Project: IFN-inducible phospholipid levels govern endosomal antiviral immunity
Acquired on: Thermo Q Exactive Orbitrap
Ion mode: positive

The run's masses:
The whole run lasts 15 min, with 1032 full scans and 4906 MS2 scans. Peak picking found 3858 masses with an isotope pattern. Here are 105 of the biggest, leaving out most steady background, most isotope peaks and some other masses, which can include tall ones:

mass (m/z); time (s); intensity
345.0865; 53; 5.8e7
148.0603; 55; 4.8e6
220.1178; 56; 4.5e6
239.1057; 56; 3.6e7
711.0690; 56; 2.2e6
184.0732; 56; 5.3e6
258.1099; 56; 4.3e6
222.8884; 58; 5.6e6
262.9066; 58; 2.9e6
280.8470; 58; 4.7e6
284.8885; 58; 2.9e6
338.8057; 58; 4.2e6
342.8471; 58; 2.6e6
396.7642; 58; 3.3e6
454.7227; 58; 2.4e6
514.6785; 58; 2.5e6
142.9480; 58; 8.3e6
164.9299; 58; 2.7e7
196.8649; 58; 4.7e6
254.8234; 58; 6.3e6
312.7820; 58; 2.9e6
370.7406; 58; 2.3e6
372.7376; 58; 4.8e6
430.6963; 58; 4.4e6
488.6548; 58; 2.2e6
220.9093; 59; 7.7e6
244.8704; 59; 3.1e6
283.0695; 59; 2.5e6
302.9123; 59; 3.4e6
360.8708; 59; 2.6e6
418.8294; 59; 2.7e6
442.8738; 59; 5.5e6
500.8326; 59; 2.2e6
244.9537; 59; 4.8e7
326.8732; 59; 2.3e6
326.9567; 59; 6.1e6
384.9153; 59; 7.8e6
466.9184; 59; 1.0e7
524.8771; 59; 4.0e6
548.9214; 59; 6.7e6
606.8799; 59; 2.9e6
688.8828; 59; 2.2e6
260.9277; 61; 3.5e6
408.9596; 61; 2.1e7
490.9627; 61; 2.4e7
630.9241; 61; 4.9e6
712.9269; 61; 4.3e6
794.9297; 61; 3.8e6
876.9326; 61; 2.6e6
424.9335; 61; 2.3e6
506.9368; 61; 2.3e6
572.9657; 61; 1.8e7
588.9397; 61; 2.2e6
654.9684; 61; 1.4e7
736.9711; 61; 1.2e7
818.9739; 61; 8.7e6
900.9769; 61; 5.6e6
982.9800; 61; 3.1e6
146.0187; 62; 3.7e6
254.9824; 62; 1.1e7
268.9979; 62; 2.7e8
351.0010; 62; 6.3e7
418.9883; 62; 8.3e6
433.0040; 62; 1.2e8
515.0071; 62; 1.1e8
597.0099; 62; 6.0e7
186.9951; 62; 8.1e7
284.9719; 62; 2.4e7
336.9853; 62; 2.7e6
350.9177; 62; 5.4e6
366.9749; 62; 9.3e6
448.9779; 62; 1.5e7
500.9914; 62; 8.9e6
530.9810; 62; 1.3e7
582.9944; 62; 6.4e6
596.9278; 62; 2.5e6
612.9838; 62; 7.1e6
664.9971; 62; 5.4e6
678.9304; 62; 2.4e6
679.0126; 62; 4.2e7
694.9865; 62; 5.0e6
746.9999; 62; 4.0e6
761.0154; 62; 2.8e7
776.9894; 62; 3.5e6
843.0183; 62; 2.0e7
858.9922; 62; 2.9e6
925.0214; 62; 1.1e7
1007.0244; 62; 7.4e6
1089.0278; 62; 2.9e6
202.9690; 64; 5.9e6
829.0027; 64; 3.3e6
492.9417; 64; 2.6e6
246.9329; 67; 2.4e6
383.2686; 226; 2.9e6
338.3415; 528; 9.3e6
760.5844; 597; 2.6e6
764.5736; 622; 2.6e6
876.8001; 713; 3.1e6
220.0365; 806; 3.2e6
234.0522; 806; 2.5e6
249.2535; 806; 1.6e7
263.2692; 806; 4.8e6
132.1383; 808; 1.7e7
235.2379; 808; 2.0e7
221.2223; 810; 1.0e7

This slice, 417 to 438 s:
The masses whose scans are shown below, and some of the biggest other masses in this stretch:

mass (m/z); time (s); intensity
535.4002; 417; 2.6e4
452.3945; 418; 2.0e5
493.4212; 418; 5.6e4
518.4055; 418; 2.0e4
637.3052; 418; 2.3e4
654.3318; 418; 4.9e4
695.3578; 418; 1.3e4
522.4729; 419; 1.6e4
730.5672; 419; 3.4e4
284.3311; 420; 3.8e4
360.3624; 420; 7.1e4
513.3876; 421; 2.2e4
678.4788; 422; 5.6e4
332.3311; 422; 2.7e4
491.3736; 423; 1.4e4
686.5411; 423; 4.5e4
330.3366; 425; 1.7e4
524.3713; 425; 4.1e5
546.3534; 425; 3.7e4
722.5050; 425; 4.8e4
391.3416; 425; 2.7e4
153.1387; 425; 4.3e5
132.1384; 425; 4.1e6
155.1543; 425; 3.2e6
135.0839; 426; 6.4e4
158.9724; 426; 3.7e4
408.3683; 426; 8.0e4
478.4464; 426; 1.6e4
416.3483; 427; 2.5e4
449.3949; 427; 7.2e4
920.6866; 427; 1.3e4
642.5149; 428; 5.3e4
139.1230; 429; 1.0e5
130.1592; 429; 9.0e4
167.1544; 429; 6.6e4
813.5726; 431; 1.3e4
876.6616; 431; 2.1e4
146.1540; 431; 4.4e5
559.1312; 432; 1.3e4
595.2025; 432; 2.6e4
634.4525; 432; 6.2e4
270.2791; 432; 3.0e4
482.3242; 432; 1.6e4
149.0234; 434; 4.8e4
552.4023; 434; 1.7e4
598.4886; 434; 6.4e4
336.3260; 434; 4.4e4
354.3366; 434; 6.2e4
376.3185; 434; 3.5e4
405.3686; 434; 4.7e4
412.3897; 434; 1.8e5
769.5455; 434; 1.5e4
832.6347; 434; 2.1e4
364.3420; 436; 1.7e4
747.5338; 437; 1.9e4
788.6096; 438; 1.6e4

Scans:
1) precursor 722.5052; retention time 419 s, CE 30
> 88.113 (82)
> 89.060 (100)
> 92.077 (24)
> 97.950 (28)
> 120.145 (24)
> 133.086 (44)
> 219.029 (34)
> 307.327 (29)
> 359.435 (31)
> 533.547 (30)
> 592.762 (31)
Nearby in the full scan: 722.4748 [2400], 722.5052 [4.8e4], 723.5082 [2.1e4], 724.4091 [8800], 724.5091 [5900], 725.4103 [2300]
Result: Small ions: 133.086 C6H13O3+, 89.060 C4H9O2+, 88.113 C5H14N+. Possible markers: 133.086 (polyethylene glycol unit), 89.060 (polyethylene glycol unit).

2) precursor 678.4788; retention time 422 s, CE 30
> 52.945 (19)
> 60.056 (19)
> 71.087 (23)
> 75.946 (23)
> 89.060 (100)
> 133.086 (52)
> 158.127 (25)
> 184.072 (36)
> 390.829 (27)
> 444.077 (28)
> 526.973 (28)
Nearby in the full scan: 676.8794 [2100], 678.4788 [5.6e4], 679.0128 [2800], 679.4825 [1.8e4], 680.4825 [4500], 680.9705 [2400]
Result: Small ions: 133.086 C6H13O3+, 89.060 C4H9O2+. Possible markers: 133.086 (polyethylene glycol unit), 89.060 (polyethylene glycol unit).

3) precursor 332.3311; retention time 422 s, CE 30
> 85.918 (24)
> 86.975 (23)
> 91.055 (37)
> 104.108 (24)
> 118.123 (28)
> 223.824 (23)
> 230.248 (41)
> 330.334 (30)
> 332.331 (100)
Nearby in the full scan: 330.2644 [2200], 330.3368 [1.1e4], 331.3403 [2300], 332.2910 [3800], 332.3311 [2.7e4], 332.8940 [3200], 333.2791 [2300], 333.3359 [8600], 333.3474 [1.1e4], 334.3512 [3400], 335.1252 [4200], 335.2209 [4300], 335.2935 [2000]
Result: Ion formula C23H42N+; adduct and structure open. This scan alone may not settle the call. Some main peaks are unassigned, so the spectrum may be mixed.

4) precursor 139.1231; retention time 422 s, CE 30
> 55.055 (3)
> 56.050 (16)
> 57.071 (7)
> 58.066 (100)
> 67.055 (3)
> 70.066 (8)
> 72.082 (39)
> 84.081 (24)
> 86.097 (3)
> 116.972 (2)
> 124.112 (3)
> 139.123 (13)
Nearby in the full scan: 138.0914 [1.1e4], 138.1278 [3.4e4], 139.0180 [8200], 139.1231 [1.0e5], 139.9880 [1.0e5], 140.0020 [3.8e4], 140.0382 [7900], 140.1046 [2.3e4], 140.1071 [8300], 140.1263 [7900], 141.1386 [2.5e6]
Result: Ion formula C8H15N2+; adduct and structure open. Estimated probability 1.00.
Fragment ions:
  56.050: C3H6N+ (C5H9N lost)
  57.071: C4H9+ (C4H6N2 lost)
  58.066: C3H8N+ (C5H7N lost)
  70.066: C4H8N+ (C4H7N lost)
  72.082: C4H10N+ (C4H5N lost)
  84.081: C5H10N+ (C3H5N lost)
  139.123: precursor

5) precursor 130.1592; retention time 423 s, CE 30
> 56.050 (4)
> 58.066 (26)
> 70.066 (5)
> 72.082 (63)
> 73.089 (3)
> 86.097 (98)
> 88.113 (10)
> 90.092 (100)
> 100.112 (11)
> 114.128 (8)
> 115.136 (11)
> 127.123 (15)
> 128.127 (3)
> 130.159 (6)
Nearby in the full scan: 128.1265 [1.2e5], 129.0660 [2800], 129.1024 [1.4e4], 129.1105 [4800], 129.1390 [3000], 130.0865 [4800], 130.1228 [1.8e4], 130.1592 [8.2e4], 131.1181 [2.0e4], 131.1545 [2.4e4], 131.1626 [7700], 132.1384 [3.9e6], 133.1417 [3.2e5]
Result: Ion formula C8H20N+; adduct and structure open. Estimated probability 0.95. Likely class: Organonitrogen compounds.
Possible structures for C8H20N [M]+ (probability):
  diethyl-methyl-propylazanium, CCC[N+](C)(CC)CC 0.06
  Tetraethylammonium, CC[N+](CC)(CC)CC 0.04
  other 0.90
Fragment ions:
  58.066: C3H8N+ (C5H12 lost)
  72.082: C4H10N+ (C4H10 lost)
  86.097: C5H12N+ (C3H8 lost)
  88.113: C5H14N+ (C3H6 lost)
  100.112: C6H14N+ (C2H6 lost)
  114.128: C7H16N+ (CH4 lost)
  130.159: precursor

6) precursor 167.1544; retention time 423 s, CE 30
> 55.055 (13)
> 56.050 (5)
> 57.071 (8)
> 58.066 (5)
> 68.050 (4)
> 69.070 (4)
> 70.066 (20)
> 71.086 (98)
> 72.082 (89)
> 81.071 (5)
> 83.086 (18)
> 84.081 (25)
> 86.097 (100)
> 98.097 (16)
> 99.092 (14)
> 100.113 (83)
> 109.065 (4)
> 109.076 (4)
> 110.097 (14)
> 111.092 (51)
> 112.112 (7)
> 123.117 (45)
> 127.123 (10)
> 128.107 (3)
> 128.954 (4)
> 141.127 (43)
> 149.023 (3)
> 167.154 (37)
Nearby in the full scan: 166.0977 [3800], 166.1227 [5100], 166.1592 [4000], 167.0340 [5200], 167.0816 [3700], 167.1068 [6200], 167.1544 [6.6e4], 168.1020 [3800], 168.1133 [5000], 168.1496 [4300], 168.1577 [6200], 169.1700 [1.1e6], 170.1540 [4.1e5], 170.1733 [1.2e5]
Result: Ion formula C10H19N2+; adduct and structure open. Estimated probability 0.93.
Fragment ions:
  55.055: C4H7+
  56.050: C3H6N+
  57.071: C4H9+
  58.066: C3H8N+
  70.066: C4H8N+ (C6H11N lost)
  71.086: C5H11+ (C5H8N2 lost)
  72.082: C4H10N+ (C6H9N lost)
  81.071: C6H9+ (C4H10N2 lost)
  83.086: C6H11+ (C4H8N2 lost)
  84.081: C5H10N+ (C5H9N lost)
  86.097: C5H12N+ (C5H7N lost)
  98.097: C6H12N+ (C4H7N lost)
  99.092: C5H11N2+ (C5H8 lost)
  100.113: C6H14N+ (C4H5N lost)
  110.097: C7H12N+ (C3H7N lost)
  111.092: C6H11N2+ (C4H8 lost)
  112.112: C7H14N+ (C3H5N lost)
  123.117: C9H15+ (CH4N2 lost)
  127.123: C7H15N2+ (C3H4 lost)
  167.154: precursor

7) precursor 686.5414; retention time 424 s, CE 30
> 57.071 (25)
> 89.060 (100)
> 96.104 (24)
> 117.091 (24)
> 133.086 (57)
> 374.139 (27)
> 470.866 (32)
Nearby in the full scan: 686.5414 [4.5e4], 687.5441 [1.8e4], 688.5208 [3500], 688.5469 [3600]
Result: Ion C35H76NO11+, likely [M+NH4]+ of C35H72O11; structure open. Estimated probability 0.82.
Possible structures for C35H72O11 [M+NH4]+ (probability):
  CCCCCCCCCCCCCCCOCCOCCOCCOCCOCCOCCOCCOCCOCCOCCO 0.46
  CCCCCCCCOCCOCCOCCOCCOCCOCCOCCOCCOCCOCCOCCCCCCC 0.06
  other 0.48
Fragment ions:
  57.071: C4H9+
  89.060: C4H9O2+
  117.091: C6H13O2+
  133.086: C6H13O3+

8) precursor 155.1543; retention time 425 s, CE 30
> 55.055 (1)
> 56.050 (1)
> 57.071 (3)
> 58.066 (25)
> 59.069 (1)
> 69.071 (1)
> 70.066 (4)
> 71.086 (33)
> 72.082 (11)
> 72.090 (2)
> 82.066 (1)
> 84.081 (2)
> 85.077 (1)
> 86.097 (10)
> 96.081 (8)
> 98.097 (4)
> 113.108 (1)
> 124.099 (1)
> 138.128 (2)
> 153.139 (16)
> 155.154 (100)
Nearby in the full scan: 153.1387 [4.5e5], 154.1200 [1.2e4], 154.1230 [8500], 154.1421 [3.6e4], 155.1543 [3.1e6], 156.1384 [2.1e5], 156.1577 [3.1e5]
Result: Ion formula C9H19N2+; adduct and structure open. Estimated probability 0.98.
Fragment ions:
  57.071: C4H9+ (C5H10N2 lost)
  58.066: C3H8N+ (C6H11N lost)
  70.066: C4H8N+ (C5H11N lost)
  71.086: C5H11+ (C4H8N2 lost)
  72.082: C4H10N+ (C5H9N lost)
  84.081: C5H10N+ (C4H9N lost)
  86.097: C5H12N+ (C4H7N lost)
  96.081: C6H10N+ (C3H9N lost)
  98.097: C6H12N+ (C3H7N lost)
  138.128: C9H16N+ (NH3 lost)
  155.154: precursor

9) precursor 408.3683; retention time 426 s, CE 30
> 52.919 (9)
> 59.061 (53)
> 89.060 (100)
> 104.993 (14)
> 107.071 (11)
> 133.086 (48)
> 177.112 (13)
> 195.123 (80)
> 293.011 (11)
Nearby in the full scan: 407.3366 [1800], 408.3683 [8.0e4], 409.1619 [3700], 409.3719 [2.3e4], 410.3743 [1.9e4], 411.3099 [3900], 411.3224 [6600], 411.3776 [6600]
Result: Ion C22H50NO5+, likely [M+NH4]+ of C22H46O5; structure open. Estimated probability 0.81. Likely class: Organooxygen compounds.
Possible structures for C22H46O5 [M+NH4]+ (probability):
  2-[2-[2-(2-tetradecoxyethoxy)ethoxy]ethoxy]ethanol, CCCCCCCCCCCCCCOCCOCCOCCOCCO 0.30
  CCCCCCCCCCCCC(C)OCCOCCOCCOCCO (in silico) 0.03
  other 0.67
Fragment ions:
  107.071: C4H11O3+
  195.123: C8H19O5+

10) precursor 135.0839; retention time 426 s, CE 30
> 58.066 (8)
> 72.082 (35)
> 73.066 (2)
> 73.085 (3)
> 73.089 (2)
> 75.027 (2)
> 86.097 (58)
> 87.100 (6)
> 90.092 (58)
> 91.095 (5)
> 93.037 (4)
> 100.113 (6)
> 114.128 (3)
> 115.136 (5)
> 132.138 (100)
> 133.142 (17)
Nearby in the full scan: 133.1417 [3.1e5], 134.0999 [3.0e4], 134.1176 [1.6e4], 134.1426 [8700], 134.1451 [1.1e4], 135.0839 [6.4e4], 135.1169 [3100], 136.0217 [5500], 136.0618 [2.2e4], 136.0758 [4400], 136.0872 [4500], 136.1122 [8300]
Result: Small ions: 72.082 C4H10N+.

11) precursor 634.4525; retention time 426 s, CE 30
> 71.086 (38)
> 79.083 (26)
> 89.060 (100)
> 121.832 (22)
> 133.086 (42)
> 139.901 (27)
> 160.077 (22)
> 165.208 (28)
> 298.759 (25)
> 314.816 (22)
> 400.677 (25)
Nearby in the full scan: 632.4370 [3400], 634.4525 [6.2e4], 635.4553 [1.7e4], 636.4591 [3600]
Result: Ion formula C33H64NO10+; adduct and structure open. Estimated probability 0.92.
Fragment ions:
  71.086: C5H11+
  89.060: C4H9O2+
  133.086: C6H13O3+
  160.077: C10H10NO+

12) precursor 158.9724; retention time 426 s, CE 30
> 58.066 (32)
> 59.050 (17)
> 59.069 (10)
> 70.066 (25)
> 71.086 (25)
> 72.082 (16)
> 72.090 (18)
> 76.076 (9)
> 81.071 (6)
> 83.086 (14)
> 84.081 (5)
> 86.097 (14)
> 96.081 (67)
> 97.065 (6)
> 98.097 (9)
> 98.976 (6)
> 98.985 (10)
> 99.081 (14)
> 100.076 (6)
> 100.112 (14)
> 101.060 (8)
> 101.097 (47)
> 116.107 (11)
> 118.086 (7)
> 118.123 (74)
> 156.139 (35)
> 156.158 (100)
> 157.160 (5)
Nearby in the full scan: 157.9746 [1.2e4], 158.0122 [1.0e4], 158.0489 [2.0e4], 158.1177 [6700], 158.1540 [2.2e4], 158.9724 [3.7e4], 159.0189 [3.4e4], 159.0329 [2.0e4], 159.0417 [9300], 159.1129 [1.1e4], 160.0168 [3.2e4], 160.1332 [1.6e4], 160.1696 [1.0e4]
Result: Unassigned. The spectrum may be mixed.

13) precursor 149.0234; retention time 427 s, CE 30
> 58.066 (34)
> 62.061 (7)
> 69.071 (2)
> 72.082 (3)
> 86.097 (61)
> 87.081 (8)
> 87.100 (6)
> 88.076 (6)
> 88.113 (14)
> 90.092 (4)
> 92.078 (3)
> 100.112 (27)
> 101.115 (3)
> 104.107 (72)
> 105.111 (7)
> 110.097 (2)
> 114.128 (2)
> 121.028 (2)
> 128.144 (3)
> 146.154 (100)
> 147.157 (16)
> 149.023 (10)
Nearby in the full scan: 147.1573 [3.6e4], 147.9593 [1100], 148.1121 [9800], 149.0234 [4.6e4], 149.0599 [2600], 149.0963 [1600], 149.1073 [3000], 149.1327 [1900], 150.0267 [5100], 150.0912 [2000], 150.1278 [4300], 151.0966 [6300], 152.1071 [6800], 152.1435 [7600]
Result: Unknown.

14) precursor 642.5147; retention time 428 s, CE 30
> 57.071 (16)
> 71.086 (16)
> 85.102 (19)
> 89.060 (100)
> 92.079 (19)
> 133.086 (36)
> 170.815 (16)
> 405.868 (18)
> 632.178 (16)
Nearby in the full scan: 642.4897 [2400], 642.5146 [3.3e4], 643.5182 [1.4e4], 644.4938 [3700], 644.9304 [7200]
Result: [M+NH4]+ of C33H68O10; a weak lead is CCCCCCCCCCCCCCCOCCOCCOCCOCCOCCOCCOCCOCCOCCO or something close to it. Estimated probability 0.56. Likely class: Organooxygen compounds.
Fragment ions:
  57.071: C4H9+
  71.086: C5H11+
  85.102: C6H13+
  89.060: C4H9O2+
  133.086: C6H13O3+

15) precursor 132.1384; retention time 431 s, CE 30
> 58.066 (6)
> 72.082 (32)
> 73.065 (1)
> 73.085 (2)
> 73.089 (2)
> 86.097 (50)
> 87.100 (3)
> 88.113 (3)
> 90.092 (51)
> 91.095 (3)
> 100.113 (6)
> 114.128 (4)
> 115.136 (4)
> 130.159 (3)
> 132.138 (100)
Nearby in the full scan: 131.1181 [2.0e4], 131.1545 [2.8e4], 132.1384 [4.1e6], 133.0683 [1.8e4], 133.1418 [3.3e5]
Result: Ion formula C7H18NO+; adduct and structure open. Estimated probability 1.00. Likely class: Organonitrogen compounds.
Fragment ions:
  58.066: C3H8N+ (C4H10O lost)
  72.082: C4H10N+ (C3H8O lost)
  86.097: C5H12N+ (C2H6O lost)
  88.113: C5H14N+ (C2H4O lost)
  90.092: C4H12NO+ (C3H6 lost)
  100.113: C6H14N+ (CH4O lost)
  114.128: C7H16N+ (H2O lost)
  132.138: precursor

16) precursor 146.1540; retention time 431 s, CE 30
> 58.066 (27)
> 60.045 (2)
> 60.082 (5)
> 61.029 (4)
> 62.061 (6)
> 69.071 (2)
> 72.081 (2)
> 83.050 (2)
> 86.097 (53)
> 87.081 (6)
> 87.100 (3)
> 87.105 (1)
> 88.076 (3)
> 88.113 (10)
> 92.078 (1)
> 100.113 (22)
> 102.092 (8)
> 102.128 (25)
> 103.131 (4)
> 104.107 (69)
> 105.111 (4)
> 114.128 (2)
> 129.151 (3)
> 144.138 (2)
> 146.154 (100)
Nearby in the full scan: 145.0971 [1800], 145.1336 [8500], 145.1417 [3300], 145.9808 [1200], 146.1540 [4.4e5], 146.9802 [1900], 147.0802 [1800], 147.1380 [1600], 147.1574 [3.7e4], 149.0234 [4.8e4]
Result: Ion formula C8H20NO+; adduct and structure open. Estimated probability 0.93. Likely class: Organonitrogen compounds.
Fragment ions:
  58.066: C3H8N+ (C5H12O lost)
  60.082: C3H10N+ (C5H10O lost)
  62.061: C2H8NO+ (C6H12 lost)
  86.097: C5H12N+ (C3H8O lost)
  87.081: C5H11O+ (C3H9N lost)
  88.076: C4H10NO+ (C4H10 lost)
  88.113: C5H14N+ (C3H6O lost)
  100.113: C6H14N+ (C2H6O lost)
  102.092: C5H12NO+ (C3H8 lost)
  102.128: C6H16N+ (C2H4O lost)
  104.107: C5H14NO+ (C3H6 lost)
  146.154: precursor

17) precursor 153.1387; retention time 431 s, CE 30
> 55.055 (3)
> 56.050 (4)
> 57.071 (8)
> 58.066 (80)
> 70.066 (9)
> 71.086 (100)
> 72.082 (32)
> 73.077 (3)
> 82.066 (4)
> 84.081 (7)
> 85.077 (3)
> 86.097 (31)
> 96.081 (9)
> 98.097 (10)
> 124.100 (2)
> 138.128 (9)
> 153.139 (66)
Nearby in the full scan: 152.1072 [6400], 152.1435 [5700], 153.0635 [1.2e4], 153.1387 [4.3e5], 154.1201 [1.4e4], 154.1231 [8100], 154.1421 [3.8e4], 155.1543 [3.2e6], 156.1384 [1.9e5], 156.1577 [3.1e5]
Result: Ion formula C9H17N2+; adduct and structure open. Estimated probability 0.99.
Fragment ions:
  56.050: C3H6N+ (C6H11N lost)
  57.071: C4H9+ (C5H8N2 lost)
  58.066: C3H8N+ (C6H9N lost)
  70.066: C4H8N+ (C5H9N lost)
  71.086: C5H11+ (C4H6N2 lost)
  72.082: C4H10N+ (C5H7N lost)
  84.081: C5H10N+ (C4H7N lost)
  86.097: C5H12N+ (C4H5N lost)
  96.081: C6H10N+ (C3H7N lost)
  98.097: C6H12N+ (C3H5N lost)
  153.139: precursor

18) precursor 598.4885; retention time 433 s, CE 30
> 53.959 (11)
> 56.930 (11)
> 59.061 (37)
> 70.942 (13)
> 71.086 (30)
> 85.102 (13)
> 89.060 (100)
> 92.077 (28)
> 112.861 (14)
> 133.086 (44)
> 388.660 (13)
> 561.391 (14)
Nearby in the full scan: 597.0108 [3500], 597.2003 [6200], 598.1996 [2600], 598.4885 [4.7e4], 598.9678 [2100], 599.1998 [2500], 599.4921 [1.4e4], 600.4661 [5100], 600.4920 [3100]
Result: Ion C31H68NO9+, likely [M+NH4]+ of C31H64O9; structure open. Estimated probability 0.91. Likely class: Organooxygen compounds.
Possible structures for C31H64O9 [M+NH4]+ (probability):
  CCCCCCCCCCCCCCCOCCOCCOCCOCCOCCOCCOCCOCCO 0.48
  CCCCCCCCCCCCCOCC(C)OCC(C)OCCOCCOCCOCCOCCOCCO 0.05
  CC(C)CCCC(C)CCCC(C)CCOCCOCCOCCOCCOCCOCCOCCOCCO 0.04
  other 0.43
Fragment ions:
  71.086: C5H11+
  85.102: C6H13+

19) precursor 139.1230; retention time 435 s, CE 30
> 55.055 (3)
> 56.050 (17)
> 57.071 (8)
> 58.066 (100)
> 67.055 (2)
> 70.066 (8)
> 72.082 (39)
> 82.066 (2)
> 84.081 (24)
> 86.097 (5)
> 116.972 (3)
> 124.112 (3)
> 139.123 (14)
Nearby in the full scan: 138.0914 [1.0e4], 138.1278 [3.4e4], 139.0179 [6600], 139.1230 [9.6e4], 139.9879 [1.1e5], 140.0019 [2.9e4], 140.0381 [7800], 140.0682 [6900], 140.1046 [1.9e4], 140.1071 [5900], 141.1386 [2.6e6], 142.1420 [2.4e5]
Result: Ion formula C8H15N2+; adduct and structure open. Estimated probability 1.00.
Fragment ions:
  56.050: C3H6N+ (C5H9N lost)
  57.071: C4H9+ (C4H6N2 lost)
  58.066: C3H8N+ (C5H7N lost)
  70.066: C4H8N+ (C4H7N lost)
  72.082: C4H10N+ (C4H5N lost)
  84.081: C5H10N+ (C3H5N lost)
  86.097: C5H12N+ (C3H3N lost)
  139.123: precursor

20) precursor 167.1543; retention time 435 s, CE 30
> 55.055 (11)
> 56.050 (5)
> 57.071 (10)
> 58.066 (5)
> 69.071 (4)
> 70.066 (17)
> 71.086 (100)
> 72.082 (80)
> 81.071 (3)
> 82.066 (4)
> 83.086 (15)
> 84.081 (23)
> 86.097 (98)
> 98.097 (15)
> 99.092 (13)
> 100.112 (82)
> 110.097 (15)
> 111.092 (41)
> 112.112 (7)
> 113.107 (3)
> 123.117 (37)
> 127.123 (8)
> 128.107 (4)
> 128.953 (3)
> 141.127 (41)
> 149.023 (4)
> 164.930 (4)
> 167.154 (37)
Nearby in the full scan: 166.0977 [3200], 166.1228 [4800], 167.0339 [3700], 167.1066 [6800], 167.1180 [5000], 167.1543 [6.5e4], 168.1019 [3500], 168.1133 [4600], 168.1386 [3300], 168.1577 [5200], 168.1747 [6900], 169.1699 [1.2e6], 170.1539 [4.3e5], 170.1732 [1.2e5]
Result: Ion formula C10H19N2+; adduct and structure open. Estimated probability 0.93.
Fragment ions:
  55.055: C4H7+
  56.050: C3H6N+
  57.071: C4H9+
  58.066: C3H8N+
  70.066: C4H8N+ (C6H11N lost)
  71.086: C5H11+ (C5H8N2 lost)
  72.082: C4H10N+ (C6H9N lost)
  83.086: C6H11+ (C4H8N2 lost)
  84.081: C5H10N+ (C5H9N lost)
  86.097: C5H12N+ (C5H7N lost)
  98.097: C6H12N+ (C4H7N lost)
  99.092: C5H11N2+ (C5H8 lost)
  100.112: C6H14N+ (C4H5N lost)
  110.097: C7H12N+ (C3H7N lost)
  111.092: C6H11N2+ (C4H8 lost)
  112.112: C7H14N+ (C3H5N lost)
  123.117: C9H15+ (CH4N2 lost)
  127.123: C7H15N2+ (C3H4 lost)
  167.154: precursor

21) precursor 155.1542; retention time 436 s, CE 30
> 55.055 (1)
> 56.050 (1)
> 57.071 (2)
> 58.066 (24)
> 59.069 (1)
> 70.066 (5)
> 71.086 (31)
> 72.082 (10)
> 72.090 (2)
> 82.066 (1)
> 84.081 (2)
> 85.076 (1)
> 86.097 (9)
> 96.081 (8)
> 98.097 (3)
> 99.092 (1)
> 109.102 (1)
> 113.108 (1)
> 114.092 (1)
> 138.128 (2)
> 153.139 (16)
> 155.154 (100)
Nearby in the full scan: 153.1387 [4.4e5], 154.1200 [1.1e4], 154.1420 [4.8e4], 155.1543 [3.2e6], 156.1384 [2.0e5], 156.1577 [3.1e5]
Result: Ion formula C9H19N2+; adduct and structure open. Estimated probability 0.98.
Fragment ions:
  57.071: C4H9+ (C5H10N2 lost)
  58.066: C3H8N+ (C6H11N lost)
  70.066: C4H8N+ (C5H11N lost)
  71.086: C5H11+ (C4H8N2 lost)
  72.082: C4H10N+ (C5H9N lost)
  84.081: C5H10N+ (C4H9N lost)
  86.097: C5H12N+ (C4H7N lost)
  96.081: C6H10N+ (C3H9N lost)
  98.097: C6H12N+ (C3H7N lost)
  138.128: C9H16N+ (NH3 lost)
  155.154: precursor

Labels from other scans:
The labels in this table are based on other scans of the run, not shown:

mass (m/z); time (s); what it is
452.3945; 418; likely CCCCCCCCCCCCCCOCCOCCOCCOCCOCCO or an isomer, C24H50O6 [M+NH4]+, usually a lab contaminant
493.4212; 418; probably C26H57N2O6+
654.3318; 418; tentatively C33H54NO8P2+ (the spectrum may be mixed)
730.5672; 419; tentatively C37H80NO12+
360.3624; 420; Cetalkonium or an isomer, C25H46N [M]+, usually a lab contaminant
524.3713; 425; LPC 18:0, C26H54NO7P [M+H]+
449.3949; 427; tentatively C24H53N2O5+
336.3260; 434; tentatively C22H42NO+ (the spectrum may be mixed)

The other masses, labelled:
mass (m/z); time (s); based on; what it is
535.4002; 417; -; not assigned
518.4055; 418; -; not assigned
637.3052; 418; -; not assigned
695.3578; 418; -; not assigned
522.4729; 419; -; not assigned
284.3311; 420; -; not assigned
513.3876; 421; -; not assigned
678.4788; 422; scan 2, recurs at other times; not assigned (perhaps background, or a peak's tail)
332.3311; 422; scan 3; probably C23H42N+ (the spectrum may be mixed)
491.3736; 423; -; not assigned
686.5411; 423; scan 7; probably C35H72O11 [M+NH4]+
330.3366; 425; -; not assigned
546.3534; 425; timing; probably [M+Na]+ of the molecule that gives 524.3713 (LPC 18:0)
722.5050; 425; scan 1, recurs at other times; not assigned (perhaps background, or a peak's tail)
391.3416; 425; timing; probably [M+H]+ of the molecule that gives 408.3683 (C22H46O5)
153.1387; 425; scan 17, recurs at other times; C9H17N2+ (perhaps background, or a peak's tail)
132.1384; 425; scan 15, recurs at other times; C7H18NO+ (perhaps background, or a peak's tail)
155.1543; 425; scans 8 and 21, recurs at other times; C9H19N2+ (perhaps background, or a peak's tail)
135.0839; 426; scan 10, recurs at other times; not assigned (perhaps background, or a peak's tail)
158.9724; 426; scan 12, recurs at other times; not assigned (perhaps background, or a peak's tail)
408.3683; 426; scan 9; probably C22H46O5 [M+NH4]+
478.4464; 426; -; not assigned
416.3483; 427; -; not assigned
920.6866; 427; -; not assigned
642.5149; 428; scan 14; tentatively CCCCCCCCCCCCCCCOCCOCCOCCOCCOCCOCCOCCOCCOCCO or an isomer, C33H68O10 [M+NH4]+, usually a lab contaminant
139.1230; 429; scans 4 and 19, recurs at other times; C8H15N2+ (perhaps background, or a peak's tail)
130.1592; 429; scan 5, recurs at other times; C8H20N+ (perhaps background, or a peak's tail)
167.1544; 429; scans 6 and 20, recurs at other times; C10H19N2+ (perhaps background, or a peak's tail)
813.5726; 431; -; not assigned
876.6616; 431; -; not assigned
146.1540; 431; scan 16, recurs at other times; C8H20NO+ (perhaps background, or a peak's tail)
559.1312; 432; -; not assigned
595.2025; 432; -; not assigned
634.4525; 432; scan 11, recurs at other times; C33H64NO10+ (perhaps background, or a peak's tail)
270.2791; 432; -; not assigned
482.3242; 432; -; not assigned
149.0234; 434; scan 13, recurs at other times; not assigned (perhaps background, or a peak's tail)
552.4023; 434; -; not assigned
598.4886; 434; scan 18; probably C31H64O9 [M+NH4]+
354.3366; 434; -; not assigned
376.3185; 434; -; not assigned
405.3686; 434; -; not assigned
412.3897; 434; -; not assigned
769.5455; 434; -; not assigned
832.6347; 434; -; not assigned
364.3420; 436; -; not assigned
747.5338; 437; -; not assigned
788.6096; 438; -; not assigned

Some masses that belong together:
- At 425 s, 2 masses probably come from one molecule, LPC 18:0 (C26H54NO7P): 524.3713 [M+H]+ and 546.3534 [M+Na]+.
- At 426 s, 2 masses probably come from one molecule, C22H46O5: 408.3683 [M+NH4]+ and 391.3416 [M+H]+.